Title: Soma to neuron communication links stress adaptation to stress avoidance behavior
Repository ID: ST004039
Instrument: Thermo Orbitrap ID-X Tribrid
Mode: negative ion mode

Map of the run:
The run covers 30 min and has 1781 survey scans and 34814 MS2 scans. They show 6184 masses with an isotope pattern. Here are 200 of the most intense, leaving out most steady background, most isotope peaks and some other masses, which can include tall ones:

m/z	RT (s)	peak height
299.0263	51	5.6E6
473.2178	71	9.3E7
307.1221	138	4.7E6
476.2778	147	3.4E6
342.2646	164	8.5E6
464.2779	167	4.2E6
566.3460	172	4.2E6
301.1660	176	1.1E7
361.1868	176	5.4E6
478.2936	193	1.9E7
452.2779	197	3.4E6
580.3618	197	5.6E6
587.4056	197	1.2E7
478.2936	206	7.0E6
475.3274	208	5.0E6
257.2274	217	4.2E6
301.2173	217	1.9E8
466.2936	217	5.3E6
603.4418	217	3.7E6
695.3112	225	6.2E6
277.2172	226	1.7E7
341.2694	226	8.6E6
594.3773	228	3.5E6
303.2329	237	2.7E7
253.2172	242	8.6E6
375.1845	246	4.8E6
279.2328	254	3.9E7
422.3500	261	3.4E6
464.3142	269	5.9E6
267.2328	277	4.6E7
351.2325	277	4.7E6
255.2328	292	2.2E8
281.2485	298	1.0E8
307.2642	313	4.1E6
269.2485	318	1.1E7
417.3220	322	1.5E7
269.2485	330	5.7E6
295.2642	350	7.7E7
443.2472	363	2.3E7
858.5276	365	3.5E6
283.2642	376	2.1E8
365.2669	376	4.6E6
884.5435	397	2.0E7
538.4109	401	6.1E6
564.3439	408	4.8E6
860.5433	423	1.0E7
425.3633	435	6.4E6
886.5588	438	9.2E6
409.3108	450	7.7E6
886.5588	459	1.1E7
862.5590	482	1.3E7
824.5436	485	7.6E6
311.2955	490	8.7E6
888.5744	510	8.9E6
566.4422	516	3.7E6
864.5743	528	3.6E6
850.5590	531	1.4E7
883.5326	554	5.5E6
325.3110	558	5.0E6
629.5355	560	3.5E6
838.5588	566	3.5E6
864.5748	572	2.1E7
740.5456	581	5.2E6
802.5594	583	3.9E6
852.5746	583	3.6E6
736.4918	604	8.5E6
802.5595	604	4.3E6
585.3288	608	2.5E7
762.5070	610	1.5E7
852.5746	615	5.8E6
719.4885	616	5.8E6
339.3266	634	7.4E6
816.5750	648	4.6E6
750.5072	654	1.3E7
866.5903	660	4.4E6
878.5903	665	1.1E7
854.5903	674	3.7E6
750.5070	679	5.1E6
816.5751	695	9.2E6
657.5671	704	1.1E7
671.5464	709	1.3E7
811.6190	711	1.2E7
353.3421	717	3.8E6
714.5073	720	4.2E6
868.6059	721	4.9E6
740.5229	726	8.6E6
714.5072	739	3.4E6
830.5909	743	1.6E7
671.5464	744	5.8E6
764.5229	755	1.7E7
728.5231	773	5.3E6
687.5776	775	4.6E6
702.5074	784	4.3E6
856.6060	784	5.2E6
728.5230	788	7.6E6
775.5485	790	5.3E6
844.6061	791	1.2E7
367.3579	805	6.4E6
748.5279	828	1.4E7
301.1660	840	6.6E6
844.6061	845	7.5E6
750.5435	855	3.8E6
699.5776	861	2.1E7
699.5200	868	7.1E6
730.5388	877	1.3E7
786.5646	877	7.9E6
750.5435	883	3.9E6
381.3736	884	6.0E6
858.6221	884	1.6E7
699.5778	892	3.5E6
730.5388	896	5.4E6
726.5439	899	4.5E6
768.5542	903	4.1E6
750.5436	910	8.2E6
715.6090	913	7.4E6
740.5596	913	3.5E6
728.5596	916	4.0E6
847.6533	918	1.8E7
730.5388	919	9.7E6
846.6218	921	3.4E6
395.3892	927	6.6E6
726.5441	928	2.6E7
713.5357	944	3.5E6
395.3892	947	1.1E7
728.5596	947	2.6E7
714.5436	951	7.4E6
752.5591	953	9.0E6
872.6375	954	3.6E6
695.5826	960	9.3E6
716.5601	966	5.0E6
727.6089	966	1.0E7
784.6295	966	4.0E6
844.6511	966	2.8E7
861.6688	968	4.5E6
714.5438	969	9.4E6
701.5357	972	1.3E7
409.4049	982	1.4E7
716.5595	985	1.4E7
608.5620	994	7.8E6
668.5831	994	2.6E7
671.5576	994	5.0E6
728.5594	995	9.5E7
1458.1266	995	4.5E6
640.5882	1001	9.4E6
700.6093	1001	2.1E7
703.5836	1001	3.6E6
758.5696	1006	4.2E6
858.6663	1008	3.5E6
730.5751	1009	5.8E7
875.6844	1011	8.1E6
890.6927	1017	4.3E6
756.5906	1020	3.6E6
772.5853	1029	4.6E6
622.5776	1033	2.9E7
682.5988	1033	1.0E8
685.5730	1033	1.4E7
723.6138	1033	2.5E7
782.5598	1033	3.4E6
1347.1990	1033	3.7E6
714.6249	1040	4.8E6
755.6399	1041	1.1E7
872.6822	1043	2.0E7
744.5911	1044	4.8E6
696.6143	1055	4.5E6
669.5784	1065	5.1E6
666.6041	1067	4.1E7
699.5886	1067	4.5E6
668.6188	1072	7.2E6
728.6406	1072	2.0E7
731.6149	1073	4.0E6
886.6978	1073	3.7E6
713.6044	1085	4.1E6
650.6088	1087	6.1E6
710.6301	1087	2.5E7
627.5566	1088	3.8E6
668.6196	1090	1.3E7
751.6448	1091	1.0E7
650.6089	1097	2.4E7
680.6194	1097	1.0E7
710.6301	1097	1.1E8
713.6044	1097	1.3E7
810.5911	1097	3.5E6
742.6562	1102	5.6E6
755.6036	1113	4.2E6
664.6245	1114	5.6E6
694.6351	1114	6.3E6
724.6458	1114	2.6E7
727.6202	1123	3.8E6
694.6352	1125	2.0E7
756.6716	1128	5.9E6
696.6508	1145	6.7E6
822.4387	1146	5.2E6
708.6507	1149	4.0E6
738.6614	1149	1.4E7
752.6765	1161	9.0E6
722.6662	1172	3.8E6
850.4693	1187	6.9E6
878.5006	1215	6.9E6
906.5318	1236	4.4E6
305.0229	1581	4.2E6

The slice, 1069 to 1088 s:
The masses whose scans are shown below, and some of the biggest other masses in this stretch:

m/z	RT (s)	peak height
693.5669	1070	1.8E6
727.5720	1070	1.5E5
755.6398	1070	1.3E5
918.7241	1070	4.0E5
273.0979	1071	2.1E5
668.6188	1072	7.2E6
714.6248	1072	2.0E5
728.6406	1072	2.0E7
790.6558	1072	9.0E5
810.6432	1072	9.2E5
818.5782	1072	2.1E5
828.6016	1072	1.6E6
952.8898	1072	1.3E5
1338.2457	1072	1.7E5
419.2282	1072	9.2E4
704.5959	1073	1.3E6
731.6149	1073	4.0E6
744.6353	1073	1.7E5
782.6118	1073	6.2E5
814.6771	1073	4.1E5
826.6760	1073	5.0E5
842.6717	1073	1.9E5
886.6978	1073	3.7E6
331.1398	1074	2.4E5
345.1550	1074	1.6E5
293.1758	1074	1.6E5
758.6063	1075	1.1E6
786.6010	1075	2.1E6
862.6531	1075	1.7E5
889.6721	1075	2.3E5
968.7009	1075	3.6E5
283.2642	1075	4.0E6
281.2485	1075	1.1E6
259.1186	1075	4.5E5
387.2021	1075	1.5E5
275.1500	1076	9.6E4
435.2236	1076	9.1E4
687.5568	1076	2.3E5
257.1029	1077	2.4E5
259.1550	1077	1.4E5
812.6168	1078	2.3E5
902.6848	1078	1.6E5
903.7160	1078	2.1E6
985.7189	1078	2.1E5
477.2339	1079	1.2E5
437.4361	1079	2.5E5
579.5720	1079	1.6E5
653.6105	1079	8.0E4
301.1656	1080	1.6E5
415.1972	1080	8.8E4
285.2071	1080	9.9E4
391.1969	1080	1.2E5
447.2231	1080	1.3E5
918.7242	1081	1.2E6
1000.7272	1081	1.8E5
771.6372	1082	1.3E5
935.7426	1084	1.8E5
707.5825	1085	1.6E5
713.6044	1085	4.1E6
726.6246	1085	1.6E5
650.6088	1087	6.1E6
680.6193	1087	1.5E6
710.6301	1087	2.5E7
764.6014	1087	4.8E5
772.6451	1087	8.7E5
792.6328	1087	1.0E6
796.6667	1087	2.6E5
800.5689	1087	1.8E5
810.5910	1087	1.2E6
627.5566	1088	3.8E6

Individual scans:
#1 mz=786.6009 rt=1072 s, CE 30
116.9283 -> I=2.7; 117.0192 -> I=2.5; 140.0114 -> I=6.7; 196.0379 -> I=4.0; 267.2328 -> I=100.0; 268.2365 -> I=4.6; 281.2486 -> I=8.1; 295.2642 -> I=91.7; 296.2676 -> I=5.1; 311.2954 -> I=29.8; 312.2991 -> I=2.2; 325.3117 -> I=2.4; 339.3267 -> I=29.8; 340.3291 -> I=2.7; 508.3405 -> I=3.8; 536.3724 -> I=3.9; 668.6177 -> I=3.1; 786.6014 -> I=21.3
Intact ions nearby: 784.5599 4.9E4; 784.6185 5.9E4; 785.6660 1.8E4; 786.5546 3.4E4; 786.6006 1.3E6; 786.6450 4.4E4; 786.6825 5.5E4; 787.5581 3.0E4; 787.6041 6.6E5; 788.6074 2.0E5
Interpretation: Level 3: PE 39:1 | C44H86NO8P | [M-H]-. Sum composition; the individual chains are not resolved.

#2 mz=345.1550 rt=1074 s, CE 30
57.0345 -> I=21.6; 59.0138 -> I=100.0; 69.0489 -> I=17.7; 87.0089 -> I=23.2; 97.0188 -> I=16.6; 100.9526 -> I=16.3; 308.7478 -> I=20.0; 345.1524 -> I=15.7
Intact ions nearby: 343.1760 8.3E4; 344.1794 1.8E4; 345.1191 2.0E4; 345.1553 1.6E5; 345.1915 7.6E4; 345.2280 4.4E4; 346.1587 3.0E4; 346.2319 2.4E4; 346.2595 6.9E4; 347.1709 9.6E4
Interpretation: Composition C16H25O8-; not identified further.

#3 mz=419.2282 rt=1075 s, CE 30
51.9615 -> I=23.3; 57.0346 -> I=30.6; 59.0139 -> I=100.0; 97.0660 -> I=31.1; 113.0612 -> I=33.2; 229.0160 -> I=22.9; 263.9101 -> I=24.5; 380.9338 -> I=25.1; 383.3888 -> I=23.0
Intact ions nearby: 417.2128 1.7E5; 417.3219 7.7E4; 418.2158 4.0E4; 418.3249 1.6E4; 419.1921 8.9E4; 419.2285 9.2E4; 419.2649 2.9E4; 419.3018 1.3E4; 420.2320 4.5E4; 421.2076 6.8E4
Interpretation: Composition C20H35O9-; not identified further.

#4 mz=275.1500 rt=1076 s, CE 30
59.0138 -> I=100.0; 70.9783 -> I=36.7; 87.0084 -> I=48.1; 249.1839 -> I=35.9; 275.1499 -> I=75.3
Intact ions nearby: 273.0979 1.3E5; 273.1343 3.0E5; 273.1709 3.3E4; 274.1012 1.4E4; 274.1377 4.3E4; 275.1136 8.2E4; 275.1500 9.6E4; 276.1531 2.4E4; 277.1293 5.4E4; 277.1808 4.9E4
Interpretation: Composition C13H23O6-; not identified further.

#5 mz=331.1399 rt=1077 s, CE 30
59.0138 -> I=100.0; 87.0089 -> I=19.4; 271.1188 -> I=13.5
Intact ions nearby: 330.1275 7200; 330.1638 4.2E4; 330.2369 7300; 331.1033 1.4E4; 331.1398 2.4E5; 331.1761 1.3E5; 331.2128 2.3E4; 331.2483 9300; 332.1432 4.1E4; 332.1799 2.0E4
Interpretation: Fragment formulas: 271.1188 C13H19O6-, 87.0089 C3H3O3-, 59.0138 C2H3O2-. Composition C15H23O8-; not identified further.

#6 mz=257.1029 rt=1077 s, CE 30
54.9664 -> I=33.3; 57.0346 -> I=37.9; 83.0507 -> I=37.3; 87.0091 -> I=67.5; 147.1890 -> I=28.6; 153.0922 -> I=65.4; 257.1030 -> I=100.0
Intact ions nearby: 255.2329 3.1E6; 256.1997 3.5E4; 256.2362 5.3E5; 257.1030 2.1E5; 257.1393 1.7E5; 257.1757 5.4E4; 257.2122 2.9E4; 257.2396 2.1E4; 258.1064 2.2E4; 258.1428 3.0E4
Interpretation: Composition C12H17O6-; not identified further.

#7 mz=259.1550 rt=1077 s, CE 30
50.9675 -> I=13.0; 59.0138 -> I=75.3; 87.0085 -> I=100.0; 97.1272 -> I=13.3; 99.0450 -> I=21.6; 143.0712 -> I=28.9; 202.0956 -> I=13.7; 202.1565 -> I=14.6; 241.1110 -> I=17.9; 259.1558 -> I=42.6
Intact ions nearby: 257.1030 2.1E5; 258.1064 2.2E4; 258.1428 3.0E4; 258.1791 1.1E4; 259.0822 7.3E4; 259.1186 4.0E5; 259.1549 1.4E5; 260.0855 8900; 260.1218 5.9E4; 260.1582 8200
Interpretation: Assigned product ions: 143.0712 C7H11O3-, 99.0450 C5H7O2-, 87.0085 C3H3O3-, 59.0138 C2H3O2-. Composition C13H23O5-; not identified further.

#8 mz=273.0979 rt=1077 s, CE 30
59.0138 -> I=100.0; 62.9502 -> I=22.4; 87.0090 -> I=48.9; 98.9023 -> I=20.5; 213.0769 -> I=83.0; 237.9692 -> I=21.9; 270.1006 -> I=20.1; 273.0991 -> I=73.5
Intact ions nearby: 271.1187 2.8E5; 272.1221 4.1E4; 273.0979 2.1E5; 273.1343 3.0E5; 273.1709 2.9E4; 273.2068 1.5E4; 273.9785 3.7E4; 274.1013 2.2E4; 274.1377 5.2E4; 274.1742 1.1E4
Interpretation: Fragments: 213.0769 C10H13O5-, 59.0138 C2H3O2-. Composition C12H17O7-; not identified further.

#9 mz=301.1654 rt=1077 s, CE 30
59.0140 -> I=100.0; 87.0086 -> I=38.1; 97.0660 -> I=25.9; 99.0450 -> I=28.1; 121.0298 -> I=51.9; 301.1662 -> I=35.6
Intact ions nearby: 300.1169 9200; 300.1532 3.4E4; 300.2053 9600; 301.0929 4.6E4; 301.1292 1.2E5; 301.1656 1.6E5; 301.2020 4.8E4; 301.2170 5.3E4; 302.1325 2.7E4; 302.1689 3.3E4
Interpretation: Composition C15H25O6-; not identified further.

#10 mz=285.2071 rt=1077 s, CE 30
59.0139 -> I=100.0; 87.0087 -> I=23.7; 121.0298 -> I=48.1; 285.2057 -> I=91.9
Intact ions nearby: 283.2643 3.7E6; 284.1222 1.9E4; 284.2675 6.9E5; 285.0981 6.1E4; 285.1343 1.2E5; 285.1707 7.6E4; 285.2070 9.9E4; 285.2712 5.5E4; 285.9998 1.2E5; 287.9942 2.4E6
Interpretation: Composition C16H29O4-; not identified further.

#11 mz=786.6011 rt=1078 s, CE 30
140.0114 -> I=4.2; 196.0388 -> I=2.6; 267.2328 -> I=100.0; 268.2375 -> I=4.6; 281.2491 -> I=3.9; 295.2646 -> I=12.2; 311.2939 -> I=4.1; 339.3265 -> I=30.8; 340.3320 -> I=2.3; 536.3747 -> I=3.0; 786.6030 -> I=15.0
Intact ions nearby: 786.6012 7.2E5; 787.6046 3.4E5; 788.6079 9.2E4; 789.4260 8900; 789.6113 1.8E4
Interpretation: Fragment formulas: 339.3265 C22H43O2-, 295.2646 C19H35O2-, 267.2328 C17H31O2-, 140.0114 C2H7NO4P-. [M-H]- of PE 17:1_22:0, C44H86NO8P (rule-based lipid annotation). Double-bond positions are not determined.

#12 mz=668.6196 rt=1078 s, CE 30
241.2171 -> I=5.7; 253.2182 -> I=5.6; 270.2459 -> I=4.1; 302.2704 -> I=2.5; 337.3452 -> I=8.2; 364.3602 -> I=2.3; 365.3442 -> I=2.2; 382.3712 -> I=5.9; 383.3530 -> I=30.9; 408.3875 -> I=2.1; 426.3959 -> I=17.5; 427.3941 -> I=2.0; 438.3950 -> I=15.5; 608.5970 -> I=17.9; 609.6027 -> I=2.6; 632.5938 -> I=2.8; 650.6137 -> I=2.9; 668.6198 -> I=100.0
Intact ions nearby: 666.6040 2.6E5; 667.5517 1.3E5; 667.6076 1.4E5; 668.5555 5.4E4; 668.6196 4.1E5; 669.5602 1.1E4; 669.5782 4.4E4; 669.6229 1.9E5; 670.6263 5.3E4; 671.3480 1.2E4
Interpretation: Composition C41H82NO5-; not identified further. Class: Sphingolipids.

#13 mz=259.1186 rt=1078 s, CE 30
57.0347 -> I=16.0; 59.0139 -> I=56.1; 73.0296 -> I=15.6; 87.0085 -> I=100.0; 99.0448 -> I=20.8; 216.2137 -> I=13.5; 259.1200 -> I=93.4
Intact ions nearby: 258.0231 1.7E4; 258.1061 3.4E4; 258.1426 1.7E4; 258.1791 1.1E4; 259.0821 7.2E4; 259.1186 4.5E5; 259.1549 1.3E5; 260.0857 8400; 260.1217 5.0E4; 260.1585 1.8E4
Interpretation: Composition C12H19O6-; not identified further.

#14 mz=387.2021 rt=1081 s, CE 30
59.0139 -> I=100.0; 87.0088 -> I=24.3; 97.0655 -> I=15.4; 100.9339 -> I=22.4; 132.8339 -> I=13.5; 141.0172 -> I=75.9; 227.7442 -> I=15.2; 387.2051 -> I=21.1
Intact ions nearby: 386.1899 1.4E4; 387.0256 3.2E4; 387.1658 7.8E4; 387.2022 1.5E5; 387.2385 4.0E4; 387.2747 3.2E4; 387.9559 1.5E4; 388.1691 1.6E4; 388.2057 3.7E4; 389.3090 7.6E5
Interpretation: Best ion formula, uncertain: C19H31O8-. This scan alone may not settle the call. The spectrum may be mixed.

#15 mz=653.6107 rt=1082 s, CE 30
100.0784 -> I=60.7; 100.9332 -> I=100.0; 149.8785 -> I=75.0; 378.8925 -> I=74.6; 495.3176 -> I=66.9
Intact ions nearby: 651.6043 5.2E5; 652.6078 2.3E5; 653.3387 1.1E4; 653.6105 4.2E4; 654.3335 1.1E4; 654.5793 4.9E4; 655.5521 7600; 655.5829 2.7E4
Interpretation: Best ion formula, uncertain: C40H79N2O4-. The selected precursor is its M+2 isotope peak.

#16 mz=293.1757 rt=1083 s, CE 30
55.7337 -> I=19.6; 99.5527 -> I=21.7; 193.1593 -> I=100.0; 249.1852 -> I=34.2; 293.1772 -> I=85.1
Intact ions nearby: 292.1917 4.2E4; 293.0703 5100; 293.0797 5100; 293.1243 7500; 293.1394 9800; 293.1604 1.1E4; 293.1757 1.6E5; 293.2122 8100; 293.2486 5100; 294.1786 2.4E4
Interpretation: Mass differences fit CO2 to 249.1852. Ion C17H25O4-, likely [M-H]- of C17H26O4; structure open. This scan alone may not settle the call.

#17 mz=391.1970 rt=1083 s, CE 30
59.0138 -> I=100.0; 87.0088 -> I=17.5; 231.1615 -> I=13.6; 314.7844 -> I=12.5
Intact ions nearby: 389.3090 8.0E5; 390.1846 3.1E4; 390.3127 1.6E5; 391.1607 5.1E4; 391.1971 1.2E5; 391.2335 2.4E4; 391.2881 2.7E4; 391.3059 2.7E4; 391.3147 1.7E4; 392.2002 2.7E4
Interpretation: Best ion formula, uncertain: C18H31O9-. This scan alone may not settle the call. The spectrum may be mixed.

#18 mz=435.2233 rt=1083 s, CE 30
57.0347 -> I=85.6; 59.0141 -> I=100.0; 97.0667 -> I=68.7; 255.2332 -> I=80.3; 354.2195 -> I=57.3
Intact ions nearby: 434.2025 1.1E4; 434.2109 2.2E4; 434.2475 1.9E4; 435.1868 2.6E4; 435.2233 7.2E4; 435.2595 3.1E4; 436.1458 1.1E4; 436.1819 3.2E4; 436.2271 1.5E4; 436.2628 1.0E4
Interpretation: Best ion formula, uncertain: C20H35O10-. This scan alone may not settle the call. The spectrum may be mixed.

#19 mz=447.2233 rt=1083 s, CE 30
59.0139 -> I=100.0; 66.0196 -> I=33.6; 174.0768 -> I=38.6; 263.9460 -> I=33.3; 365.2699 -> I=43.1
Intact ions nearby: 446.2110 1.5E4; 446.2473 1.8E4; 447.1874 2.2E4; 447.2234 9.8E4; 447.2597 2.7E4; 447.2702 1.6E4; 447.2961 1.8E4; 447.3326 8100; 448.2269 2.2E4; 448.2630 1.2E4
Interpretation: Best ion formula, uncertain: C21H35O10-. This scan alone may not settle the call. Some main peaks are unassigned, so the spectrum may be mixed. The spectrum may be mixed.

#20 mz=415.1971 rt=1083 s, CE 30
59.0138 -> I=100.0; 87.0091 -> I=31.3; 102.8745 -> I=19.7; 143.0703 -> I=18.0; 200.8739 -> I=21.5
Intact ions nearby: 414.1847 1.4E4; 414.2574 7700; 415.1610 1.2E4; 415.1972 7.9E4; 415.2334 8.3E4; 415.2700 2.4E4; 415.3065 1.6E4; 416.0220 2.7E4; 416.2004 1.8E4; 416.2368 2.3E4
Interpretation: Peaks explained: 87.0091 C3H3O3-, 59.0138 C2H3O2-. Best ion formula, uncertain: C20H31O9-. The spectrum may be mixed.

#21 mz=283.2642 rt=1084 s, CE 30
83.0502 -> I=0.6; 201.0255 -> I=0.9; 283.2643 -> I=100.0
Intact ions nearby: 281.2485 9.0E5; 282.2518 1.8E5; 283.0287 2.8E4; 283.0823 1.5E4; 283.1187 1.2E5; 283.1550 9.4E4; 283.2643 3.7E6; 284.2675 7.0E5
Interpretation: Best ion formula, uncertain: C18H35O2-. This scan alone may not settle the call.

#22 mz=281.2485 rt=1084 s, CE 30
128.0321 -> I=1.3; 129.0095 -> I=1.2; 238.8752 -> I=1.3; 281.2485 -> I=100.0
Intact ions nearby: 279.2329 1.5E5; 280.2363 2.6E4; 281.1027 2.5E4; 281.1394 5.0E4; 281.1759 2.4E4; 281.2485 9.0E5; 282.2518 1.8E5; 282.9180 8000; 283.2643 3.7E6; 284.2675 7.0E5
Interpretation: Composition C18H33O2-; not identified further. May be an in-source fragment.

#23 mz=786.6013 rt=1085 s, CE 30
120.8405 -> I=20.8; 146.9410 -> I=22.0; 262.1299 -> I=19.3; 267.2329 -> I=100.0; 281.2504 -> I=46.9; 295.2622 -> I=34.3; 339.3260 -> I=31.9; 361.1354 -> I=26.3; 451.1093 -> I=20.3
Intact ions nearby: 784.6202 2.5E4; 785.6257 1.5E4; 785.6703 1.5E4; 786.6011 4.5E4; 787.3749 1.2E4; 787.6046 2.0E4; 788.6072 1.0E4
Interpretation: Best ion formula, uncertain: C44H85NO8P-. This scan alone may not settle the call.

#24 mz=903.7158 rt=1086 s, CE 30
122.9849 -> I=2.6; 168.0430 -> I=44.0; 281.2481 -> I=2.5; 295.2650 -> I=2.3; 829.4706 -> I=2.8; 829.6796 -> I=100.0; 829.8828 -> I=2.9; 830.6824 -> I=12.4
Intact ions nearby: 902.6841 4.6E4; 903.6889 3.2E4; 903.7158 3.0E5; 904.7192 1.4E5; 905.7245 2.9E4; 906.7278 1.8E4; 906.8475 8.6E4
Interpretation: A weak lead: SM 43:1;O3, C48H97N2O7P, [M+CH3COO]-.

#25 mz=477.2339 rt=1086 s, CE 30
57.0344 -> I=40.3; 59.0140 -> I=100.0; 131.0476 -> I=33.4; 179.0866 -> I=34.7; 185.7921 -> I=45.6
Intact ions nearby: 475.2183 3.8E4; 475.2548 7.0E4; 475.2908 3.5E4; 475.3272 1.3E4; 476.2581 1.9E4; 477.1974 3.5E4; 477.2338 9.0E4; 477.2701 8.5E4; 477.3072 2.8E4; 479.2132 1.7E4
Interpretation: Best ion formula, uncertain: C22H37O11-. This scan alone may not settle the call. The spectrum may be mixed.

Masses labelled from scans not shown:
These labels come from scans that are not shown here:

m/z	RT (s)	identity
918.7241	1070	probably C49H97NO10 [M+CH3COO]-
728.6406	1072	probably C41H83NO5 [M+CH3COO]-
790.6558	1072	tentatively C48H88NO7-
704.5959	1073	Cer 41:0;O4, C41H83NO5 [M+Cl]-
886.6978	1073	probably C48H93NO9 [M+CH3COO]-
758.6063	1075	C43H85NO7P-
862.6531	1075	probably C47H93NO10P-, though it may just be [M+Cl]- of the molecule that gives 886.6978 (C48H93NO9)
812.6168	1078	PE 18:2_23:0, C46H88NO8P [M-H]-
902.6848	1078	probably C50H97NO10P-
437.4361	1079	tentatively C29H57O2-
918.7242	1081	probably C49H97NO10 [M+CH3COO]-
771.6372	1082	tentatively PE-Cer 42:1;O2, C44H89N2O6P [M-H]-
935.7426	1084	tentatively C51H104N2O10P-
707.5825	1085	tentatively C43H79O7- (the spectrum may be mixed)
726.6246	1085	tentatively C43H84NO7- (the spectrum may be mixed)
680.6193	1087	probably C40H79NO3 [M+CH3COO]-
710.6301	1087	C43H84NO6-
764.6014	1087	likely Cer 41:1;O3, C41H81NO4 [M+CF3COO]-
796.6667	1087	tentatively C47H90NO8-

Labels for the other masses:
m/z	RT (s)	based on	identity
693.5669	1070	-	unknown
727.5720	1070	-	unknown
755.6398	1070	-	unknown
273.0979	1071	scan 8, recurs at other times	C12H17O7- (perhaps background, or a peak's tail)
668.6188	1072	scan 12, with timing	probably [M-H]- of the molecule that gives 704.5959 (Cer 41:0;O4)
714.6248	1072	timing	probably [M+HCOO]- of the molecule that gives 704.5959 (Cer 41:0;O4)
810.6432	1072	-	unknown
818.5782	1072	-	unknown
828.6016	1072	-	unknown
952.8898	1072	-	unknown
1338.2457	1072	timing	probably [2M-H]- of the molecule that gives 704.5959 (Cer 41:0;O4)
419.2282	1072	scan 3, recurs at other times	C20H35O9- (perhaps background, or a peak's tail)
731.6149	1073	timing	probably [M+NO3]- of the molecule that gives 704.5959 (Cer 41:0;O4)
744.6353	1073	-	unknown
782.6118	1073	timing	probably [M+CF3COO]- of the molecule that gives 704.5959 (Cer 41:0;O4)
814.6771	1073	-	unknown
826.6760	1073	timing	probably [M-H]- of the molecule that gives 886.6978 (C48H93NO9)
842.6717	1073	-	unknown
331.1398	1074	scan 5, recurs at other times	C15H23O8- (perhaps background, or a peak's tail)
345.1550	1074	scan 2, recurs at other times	C16H25O8- (perhaps background, or a peak's tail)
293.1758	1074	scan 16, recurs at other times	probably C17H26O4 [M-H]- (perhaps background, or a peak's tail)
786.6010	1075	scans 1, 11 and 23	PE 39:1, C44H86NO8P [M-H]-
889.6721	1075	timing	probably [M+NO3]- of the molecule that gives 886.6978 (C48H93NO9)
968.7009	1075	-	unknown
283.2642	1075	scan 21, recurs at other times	tentatively C18H35O2- (perhaps background, or a peak's tail)
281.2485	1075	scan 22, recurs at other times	probably C18H33O2- (perhaps background, or a peak's tail)
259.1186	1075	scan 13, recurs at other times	C12H19O6- (perhaps background, or a peak's tail)
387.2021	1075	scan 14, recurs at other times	tentatively C19H31O8- (the spectrum may be mixed) (perhaps background, or a peak's tail)
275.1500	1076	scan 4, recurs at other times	C13H23O6- (perhaps background, or a peak's tail)
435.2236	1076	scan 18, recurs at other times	tentatively C20H35O10- (the spectrum may be mixed) (perhaps background, or a peak's tail)
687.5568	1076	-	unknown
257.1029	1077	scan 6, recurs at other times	C12H17O6- (perhaps background, or a peak's tail)
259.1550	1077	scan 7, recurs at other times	C13H23O5- (perhaps background, or a peak's tail)
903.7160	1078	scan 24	tentatively SM 43:1;O3, C48H97N2O7P [M+CH3COO]-
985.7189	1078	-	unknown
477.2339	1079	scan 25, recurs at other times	tentatively C22H37O11- (the spectrum may be mixed) (perhaps background, or a peak's tail)
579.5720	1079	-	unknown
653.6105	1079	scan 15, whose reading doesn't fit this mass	unknown
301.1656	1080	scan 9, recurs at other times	C15H25O6- (perhaps background, or a peak's tail)
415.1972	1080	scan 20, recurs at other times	tentatively C20H31O9- (the spectrum may be mixed) (perhaps background, or a peak's tail)
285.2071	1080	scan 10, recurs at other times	C16H29O4- (perhaps background, or a peak's tail)
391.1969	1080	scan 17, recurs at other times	tentatively C18H31O9- (the spectrum may be mixed) (perhaps background, or a peak's tail)
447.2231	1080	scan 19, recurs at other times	tentatively C21H35O10- (the spectrum may be mixed) (perhaps background, or a peak's tail)
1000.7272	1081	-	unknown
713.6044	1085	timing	probably [M+NO3]- of the molecule that gives 764.6014 (likely Cer 41:1;O3)
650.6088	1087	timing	probably [M-H]- of the molecule that gives 764.6014 (likely Cer 41:1;O3)
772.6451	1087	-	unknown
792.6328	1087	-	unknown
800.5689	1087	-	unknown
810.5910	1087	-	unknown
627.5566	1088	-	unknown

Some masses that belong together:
- At 1073 s, 6 masses probably come from one molecule, Cer 41:0;O4 (C41H83NO5): 704.5959 [M+Cl]-, 668.6188 [M-H]-, 714.6248 [M+HCOO]-, 731.6149 [M+NO3]-, 782.6118 [M+CF3COO]- and 1338.2457 [2M-H]-.
- At 1073 s, 3 masses probably come from one molecule, C48H93NO9: 886.6978 [M+CH3COO]-, 826.6760 [M-H]- and 889.6721 [M+NO3]-.
- At 1087 s, 3 masses probably come from one molecule, likely Cer 41:1;O3 (C41H81NO4): 764.6014 [M+CF3COO]-, 650.6088 [M-H]- and 713.6044 [M+NO3]-.